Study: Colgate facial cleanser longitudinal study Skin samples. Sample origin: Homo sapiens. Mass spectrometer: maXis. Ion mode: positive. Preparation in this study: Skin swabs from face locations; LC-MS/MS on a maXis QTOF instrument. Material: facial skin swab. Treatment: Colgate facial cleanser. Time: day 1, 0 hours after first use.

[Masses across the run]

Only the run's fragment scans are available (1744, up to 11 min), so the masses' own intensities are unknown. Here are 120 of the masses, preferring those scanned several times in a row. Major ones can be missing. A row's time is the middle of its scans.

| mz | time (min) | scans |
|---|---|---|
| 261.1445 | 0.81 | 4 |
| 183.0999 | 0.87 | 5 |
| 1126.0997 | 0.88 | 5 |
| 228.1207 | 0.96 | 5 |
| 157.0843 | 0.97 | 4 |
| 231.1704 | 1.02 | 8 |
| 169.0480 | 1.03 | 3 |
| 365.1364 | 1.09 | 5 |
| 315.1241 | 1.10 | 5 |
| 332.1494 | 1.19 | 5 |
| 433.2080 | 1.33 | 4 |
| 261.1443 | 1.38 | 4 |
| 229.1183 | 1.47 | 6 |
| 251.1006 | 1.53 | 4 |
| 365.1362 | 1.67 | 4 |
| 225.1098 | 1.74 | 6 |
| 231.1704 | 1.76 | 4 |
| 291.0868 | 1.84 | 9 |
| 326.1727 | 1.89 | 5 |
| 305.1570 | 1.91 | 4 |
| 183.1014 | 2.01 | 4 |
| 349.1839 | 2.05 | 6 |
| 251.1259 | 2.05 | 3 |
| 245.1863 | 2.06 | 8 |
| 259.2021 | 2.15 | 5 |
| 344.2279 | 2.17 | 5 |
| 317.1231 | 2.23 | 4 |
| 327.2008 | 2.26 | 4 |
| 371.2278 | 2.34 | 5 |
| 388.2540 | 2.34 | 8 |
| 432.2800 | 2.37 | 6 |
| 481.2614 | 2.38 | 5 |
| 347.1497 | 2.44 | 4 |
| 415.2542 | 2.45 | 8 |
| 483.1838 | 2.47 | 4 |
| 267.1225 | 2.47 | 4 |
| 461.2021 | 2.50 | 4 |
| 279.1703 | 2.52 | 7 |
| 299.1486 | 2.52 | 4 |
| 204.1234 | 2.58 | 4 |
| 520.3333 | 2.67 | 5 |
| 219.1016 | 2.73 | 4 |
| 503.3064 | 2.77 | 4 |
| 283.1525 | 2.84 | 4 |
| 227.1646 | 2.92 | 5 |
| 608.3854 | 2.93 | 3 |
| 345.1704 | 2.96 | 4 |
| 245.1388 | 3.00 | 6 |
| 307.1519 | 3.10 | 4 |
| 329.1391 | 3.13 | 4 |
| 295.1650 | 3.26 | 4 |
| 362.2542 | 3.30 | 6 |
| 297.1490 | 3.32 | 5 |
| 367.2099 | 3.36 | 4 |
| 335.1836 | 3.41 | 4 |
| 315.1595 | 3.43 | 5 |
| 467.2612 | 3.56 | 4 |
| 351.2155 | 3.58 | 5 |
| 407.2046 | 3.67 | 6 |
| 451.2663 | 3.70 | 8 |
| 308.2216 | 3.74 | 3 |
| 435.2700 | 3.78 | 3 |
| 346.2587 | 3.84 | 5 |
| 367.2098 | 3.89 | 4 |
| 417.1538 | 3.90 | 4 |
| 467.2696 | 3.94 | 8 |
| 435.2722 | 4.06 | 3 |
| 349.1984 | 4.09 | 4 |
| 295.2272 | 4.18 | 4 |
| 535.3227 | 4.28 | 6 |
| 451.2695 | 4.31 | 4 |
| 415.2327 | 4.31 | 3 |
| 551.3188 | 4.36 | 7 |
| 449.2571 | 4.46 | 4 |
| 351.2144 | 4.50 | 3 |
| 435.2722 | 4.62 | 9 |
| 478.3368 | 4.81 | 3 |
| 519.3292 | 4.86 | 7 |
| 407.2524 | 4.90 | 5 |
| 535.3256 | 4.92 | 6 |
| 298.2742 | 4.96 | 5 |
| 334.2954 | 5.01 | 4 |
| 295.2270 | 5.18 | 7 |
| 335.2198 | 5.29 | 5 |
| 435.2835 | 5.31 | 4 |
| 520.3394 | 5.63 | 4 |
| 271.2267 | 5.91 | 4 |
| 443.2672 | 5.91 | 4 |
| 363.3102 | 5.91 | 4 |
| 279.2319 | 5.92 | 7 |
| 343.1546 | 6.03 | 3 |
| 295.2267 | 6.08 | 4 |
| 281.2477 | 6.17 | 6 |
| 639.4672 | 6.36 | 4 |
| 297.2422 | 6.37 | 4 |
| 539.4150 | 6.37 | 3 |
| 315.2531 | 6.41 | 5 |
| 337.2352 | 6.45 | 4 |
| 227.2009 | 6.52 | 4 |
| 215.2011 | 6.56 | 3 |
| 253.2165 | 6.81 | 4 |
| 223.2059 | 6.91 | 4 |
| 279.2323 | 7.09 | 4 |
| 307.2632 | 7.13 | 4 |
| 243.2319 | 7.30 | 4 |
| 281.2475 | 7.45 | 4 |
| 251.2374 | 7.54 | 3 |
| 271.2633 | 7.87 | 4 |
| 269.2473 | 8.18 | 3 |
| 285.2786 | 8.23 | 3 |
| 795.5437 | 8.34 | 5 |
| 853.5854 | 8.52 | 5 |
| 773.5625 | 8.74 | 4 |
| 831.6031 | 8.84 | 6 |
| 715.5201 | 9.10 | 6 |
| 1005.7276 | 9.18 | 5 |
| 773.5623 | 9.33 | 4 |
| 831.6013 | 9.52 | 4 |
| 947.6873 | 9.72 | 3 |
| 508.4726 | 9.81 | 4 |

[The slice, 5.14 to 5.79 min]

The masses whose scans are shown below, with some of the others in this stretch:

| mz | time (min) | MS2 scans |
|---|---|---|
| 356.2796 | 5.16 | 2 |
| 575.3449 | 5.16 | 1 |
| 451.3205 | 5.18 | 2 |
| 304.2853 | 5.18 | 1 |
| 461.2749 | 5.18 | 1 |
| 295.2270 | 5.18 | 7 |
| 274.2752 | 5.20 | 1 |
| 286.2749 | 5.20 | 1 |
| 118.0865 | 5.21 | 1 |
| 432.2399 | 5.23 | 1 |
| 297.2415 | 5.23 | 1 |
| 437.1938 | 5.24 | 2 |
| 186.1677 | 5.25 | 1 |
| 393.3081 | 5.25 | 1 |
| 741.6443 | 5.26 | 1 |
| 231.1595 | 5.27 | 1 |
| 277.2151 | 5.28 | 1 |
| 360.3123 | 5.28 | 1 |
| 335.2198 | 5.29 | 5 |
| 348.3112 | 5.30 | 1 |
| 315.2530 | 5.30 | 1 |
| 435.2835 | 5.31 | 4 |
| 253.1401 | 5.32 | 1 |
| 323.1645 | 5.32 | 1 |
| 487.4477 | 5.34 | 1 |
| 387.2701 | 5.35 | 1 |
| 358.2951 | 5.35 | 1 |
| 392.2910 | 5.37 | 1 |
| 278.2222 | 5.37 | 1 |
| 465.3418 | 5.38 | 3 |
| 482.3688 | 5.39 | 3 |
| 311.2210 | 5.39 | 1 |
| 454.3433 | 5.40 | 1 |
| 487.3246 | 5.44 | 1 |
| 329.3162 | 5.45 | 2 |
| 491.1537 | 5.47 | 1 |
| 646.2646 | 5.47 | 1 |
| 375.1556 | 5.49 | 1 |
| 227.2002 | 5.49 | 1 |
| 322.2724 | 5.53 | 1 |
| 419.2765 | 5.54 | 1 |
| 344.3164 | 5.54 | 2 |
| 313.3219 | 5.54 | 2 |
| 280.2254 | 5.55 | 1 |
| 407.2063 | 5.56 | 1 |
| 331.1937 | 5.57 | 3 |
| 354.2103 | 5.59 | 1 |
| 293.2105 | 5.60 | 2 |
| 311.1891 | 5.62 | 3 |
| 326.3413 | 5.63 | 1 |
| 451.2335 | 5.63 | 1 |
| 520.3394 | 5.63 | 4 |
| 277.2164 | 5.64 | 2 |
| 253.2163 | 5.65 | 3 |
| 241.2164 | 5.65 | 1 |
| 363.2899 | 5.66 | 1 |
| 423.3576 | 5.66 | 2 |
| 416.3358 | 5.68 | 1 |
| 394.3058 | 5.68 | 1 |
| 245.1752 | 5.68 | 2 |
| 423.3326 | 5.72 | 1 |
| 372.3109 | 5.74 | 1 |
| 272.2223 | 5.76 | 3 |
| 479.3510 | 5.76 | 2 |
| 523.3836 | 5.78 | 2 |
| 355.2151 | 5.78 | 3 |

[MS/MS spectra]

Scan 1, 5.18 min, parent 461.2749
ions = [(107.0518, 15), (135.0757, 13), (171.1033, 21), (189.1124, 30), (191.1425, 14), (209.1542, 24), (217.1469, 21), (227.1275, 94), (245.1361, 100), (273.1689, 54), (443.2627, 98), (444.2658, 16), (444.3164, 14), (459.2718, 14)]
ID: Best ion formula, uncertain: C23H41O9+. A better scan would help confirm this.

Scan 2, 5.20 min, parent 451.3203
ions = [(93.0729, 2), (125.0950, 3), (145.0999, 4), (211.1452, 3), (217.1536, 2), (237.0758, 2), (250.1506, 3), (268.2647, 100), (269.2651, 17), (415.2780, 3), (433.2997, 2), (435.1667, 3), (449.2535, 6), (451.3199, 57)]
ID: Ion C22H47N2O5S+, likely [M+H]+ of C22H46N2O5S; structure open. A better scan would help confirm this.
Fragment ions:
- 451.3199 C22H47N2O5S+ precursor
- 268.2647 C17H34NO+
Structure candidates for C22H46N2O5S [M+H]+, most likely first:
- 0.24 CCCCCCCCCCCCCC(=O)NCCC[N+](C)(C)CC(O)CS(=O)(=O)[O-]
- 0.76 none of these

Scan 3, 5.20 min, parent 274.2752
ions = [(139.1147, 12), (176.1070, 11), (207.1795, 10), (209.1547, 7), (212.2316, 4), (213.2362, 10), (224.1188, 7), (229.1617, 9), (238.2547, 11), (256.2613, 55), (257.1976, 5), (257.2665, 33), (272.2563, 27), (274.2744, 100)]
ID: Composition C16H36NO2+; not identified further. A better scan would help confirm this.

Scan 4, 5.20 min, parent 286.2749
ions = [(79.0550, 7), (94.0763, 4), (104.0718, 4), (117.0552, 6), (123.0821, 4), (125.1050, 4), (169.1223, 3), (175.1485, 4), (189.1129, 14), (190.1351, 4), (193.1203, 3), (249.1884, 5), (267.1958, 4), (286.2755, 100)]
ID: Best ion formula, uncertain: C17H36NO2+. A better scan would help confirm this.

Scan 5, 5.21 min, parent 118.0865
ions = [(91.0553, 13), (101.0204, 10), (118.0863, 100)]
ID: Composition C5H12NO2+; not identified further. A better scan would help confirm this.

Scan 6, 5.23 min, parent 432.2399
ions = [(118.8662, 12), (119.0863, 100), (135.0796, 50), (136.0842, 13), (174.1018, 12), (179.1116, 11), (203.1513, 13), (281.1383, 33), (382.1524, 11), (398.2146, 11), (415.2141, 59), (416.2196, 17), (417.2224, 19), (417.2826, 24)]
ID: Best ion formula, uncertain: C25H30N5O2+.
Fragment ions:
- 415.2141 C25H27N4O2+ (NH3 lost)
- 203.1513 C8H19N4O2+
- 174.1018 C10H12N3+
- 135.0796 C7H9N3+•
- 119.0863 C9H11+

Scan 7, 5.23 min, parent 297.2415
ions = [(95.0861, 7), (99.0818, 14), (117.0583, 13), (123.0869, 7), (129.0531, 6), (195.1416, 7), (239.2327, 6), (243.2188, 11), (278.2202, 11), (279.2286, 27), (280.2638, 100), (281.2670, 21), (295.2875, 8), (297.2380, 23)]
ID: Best ion formula, uncertain: C18H33O3+. A better scan would help confirm this. Much of the strong signal is not assigned to this ion.

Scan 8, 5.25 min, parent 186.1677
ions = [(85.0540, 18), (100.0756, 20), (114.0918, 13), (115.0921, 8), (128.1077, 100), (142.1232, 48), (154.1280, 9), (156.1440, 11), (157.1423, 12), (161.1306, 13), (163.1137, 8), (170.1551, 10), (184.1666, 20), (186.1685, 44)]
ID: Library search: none. No confident formula.

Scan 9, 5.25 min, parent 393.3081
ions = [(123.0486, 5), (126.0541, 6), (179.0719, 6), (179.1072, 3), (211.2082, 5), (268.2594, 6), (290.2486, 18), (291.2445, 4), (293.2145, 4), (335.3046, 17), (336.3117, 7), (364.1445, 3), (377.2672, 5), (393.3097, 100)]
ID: Best ion formula, uncertain: C21H42N2NaO3+. A better scan would help confirm this.

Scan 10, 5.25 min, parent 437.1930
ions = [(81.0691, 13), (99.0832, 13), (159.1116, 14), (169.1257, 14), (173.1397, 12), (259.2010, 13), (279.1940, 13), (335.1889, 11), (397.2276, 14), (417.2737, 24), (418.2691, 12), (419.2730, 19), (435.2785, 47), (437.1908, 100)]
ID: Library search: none. No confident formula. Small ions: 173.1397 C7H17N4O+.

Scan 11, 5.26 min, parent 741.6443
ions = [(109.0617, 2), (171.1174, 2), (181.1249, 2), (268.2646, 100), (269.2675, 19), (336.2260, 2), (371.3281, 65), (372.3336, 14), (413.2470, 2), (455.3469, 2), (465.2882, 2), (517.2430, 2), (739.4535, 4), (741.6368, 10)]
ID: Best ion formula, uncertain: C42H85N4O6+.
Fragment ions:
- 371.3281 C21H43N2O3+
- 268.2646 C17H34NO+

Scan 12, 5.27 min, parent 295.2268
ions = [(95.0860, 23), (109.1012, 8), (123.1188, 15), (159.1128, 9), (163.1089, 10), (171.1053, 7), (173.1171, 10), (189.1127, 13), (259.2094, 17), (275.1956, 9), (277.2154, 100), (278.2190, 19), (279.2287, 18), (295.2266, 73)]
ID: Composition C18H31O3+; not identified further.
Fragment ions:
- 295.2266 C18H31O3+ precursor
- 277.2154 C18H29O2+ (H2O lost)
- 173.1171 C9H17O3+
- 109.1012 C8H13+
- 95.0860 C7H11+

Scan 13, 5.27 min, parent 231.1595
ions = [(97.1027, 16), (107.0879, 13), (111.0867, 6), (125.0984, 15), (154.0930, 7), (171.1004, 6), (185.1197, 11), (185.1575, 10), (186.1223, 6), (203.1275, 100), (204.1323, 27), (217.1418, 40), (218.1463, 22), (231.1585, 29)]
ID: Best ion formula, uncertain: C12H23O4+. A better scan would help confirm this.

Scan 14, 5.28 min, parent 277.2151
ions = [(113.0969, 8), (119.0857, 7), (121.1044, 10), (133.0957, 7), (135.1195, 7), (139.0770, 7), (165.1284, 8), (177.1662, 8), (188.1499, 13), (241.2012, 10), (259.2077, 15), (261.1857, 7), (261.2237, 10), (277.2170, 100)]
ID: Composition C18H29O2+; not identified further. A better scan would help confirm this.

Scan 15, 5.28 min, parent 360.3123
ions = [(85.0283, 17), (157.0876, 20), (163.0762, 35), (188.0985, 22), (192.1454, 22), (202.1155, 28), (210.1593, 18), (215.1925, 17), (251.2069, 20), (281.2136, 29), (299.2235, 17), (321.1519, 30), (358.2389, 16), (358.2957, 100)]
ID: Best ion formula, uncertain: C20H42NO4+. A better scan would help confirm this.

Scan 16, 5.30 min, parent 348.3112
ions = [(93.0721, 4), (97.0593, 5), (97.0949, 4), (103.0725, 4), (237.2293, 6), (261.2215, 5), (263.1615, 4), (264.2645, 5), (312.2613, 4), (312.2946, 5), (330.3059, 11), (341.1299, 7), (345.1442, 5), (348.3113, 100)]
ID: Best ion formula, uncertain: C19H42NO4+. A better scan would help confirm this.

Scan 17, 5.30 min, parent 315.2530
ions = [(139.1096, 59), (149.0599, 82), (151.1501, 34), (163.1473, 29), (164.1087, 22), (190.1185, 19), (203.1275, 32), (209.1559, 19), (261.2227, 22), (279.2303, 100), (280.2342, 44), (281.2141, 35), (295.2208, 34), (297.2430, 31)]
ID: Ion C18H35O4+, likely [M+H]+ of C18H34O4; structure open. Much of the strong signal is not assigned to this ion.

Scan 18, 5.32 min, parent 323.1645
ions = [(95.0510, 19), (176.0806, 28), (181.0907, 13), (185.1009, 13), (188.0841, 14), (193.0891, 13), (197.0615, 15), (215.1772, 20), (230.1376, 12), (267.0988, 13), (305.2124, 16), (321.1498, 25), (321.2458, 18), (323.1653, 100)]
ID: Best ion formula, uncertain: C16H28NaO3S+. This ion alone may not settle the call.

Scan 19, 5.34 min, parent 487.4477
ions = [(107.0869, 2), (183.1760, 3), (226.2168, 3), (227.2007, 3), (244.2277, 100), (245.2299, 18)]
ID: [2M+H]+ of C14H29NO2; a weak lead is N-lauroylethanolamine, CCCCCCCCCCCC(=O)NCCO or something close to it. This ion alone may not settle the call.
Fragment ions:
- 244.2277 C14H30NO2+

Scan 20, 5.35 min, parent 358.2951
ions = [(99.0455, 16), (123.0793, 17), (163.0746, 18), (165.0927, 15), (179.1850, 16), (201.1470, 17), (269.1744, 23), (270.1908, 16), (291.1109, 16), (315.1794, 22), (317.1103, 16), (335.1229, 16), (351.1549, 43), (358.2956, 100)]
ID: Composition C20H40NO4+; not identified further. A better scan would help confirm this. Much of the strong signal is not assigned to this ion.

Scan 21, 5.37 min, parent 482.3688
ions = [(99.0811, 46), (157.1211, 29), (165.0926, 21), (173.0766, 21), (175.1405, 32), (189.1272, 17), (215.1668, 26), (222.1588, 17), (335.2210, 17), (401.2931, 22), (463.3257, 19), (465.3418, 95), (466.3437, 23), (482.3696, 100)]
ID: Best ion formula, uncertain: C24H52NO8+. This ion alone may not settle the call.

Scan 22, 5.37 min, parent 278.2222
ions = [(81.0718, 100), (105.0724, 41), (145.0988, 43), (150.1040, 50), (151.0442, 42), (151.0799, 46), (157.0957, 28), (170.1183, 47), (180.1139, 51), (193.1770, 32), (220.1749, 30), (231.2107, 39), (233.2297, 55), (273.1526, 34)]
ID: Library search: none. No confident formula.

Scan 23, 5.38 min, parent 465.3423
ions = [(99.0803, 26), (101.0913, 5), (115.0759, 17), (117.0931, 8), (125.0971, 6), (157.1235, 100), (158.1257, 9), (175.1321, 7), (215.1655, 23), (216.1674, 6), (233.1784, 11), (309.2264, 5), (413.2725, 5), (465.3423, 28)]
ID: Composition C24H49O8+; not identified further.
Fragment ions:
- 465.3423 C24H49O8+ precursor
- 309.2264 C15H33O6+
- 175.1321 C9H19O3+
- 157.1235 C9H17O2+
- 125.0971 C8H13O+
- 115.0759 C6H11O2+
- 99.0803 C6H11O+

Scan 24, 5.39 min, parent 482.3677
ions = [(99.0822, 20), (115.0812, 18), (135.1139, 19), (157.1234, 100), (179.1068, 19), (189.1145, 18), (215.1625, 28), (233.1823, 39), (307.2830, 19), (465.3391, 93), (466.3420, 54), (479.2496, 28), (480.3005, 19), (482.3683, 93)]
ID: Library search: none. No confident formula.

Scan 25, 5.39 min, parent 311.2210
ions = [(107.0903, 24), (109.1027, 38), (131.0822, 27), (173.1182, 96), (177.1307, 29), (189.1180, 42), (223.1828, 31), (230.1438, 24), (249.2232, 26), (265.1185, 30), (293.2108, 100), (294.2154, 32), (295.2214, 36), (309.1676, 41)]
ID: Best ion formula, uncertain: C18H31O4+. A better scan would help confirm this. Much of the strong signal is not assigned to this ion.

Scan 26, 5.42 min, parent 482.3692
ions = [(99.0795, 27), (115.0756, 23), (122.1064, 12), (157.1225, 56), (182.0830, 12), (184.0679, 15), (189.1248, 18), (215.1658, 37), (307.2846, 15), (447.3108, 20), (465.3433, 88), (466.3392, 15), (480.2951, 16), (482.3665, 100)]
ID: Best ion formula, uncertain: C24H52NO8+. This ion alone may not settle the call.

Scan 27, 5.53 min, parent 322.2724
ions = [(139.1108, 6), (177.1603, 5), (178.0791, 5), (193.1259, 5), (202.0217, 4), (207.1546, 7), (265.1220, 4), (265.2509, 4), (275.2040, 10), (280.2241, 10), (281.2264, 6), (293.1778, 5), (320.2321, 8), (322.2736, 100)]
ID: Best ion formula, uncertain: C20H36NO2+. A better scan would help confirm this.

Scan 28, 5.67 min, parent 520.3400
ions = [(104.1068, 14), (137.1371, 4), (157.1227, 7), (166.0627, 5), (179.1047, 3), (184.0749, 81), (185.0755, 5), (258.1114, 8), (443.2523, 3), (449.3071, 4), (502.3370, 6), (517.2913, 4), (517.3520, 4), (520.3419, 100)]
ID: Fragments are those of a lysophosphatidylcholine. Mass fits LPC 18:2, C26H50NO7P, as [M+H]+. Double-bond position and branching are not determined.
Fragment ions:
- 520.3419 C26H51NO7P+ precursor
- 258.1114 C8H21NO6P+
- 166.0627 C5H13NO3P+
- 157.1227 C9H17O2+
- 104.1068 C5H14NO+

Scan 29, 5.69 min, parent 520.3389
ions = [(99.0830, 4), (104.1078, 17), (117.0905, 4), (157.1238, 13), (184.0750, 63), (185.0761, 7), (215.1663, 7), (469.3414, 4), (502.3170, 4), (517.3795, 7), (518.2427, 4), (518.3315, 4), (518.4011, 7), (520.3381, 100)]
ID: LPC 18:2, C26H50NO7P, [M+H]+; lysophosphatidylcholine by its class-specific fragments.
Fragment ions:
- 520.3381 C26H51NO7P+ precursor
- 215.1663 C15H21N+•
- 184.0750 C12H10NO+
- 117.0905 C6H13O2+
- 104.1078 C5H14NO+

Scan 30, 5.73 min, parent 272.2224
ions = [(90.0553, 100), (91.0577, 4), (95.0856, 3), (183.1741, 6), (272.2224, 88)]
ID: Composition C15H30NO3+; not identified further. Likely class: Carboxylic acids and derivatives.
Fragment ions:
- 272.2224 C15H30NO3+ precursor
- 183.1741 C12H23O+ (C3H7NO2 lost)
- 90.0553 C3H8NO2+

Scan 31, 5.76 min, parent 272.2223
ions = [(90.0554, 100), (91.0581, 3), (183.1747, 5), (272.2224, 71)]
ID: Composition C15H30NO3+; not identified further. Likely class: Carboxylic acids and derivatives.
Fragment ions:
- 272.2224 C15H30NO3+ precursor
- 183.1747 C12H23O+ (C3H7NO2 lost)
- 90.0554 C3H8NO2+

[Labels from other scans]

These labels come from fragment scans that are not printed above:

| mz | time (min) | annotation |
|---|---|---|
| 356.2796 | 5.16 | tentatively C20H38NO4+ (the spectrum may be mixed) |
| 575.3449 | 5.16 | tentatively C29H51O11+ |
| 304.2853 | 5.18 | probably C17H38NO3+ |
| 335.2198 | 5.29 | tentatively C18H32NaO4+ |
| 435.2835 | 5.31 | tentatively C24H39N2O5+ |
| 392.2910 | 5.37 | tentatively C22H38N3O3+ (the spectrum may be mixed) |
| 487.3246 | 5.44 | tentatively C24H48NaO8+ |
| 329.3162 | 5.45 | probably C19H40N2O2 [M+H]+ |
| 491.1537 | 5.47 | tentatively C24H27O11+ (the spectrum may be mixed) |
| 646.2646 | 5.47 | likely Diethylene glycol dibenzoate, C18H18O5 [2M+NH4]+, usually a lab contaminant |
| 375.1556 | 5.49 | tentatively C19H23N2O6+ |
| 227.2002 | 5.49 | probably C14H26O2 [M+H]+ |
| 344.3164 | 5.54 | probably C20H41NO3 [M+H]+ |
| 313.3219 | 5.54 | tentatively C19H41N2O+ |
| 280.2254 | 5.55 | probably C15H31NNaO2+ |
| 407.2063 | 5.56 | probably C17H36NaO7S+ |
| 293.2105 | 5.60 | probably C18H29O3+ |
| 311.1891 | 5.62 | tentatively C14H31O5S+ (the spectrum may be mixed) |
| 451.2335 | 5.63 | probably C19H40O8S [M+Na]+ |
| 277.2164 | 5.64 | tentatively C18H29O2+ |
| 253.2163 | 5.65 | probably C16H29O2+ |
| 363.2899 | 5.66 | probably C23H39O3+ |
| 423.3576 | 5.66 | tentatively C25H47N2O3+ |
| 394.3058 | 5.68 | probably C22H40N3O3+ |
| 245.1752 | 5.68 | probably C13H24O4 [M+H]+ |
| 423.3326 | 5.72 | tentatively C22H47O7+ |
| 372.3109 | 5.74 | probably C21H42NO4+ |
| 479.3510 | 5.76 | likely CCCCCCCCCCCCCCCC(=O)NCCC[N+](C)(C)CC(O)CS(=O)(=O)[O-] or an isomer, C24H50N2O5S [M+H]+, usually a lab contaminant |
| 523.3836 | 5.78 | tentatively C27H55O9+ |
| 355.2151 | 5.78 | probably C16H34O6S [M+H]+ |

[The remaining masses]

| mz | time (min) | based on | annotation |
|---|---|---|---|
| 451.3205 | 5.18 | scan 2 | probably C22H46N2O5S [M+H]+ |
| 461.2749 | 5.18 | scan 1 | tentatively C23H41O9+ |
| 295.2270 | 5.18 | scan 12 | C18H31O3+ |
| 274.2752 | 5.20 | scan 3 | probably C16H36NO2+ |
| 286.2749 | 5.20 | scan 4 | tentatively C17H36NO2+ |
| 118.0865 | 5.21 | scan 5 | probably C5H12NO2+ |
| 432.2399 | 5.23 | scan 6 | tentatively C25H30N5O2+ |
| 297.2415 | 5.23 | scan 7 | tentatively C18H33O3+ (the spectrum may be mixed) |
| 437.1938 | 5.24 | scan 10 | no label |
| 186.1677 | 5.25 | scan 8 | no label |
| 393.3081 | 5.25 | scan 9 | tentatively C21H42N2NaO3+ |
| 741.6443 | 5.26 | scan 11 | tentatively C42H85N4O6+ |
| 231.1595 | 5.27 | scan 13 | tentatively C12H23O4+ |
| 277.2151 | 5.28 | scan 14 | probably C18H29O2+ |
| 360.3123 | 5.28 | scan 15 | tentatively C20H42NO4+ |
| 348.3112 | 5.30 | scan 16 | tentatively C19H42NO4+ |
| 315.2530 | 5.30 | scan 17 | probably C18H34O4 [M+H]+ (the spectrum may be mixed) |
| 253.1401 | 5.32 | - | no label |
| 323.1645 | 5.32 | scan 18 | tentatively C16H28NaO3S+ |
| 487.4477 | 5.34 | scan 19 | tentatively N-lauroylethanolamine or an isomer, C14H29NO2 [2M+H]+ |
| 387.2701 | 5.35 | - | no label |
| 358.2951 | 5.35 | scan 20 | probably C20H40NO4+ (the spectrum may be mixed) |
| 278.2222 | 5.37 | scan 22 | no label |
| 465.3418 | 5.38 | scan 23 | C24H49O8+ |
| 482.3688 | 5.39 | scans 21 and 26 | tentatively C24H52NO8+ |
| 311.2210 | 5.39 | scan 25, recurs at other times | tentatively C18H31O4+ (the spectrum may be mixed) (perhaps background, or a peak's tail) |
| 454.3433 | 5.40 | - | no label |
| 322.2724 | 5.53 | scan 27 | tentatively C20H36NO2+ |
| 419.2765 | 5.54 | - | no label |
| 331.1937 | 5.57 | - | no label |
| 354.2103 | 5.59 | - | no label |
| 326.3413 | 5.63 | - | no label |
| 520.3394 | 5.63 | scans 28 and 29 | LPC 18:2, C26H50NO7P [M+H]+ |
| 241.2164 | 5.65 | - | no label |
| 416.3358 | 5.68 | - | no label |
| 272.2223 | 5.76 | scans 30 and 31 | C15H30NO3+ |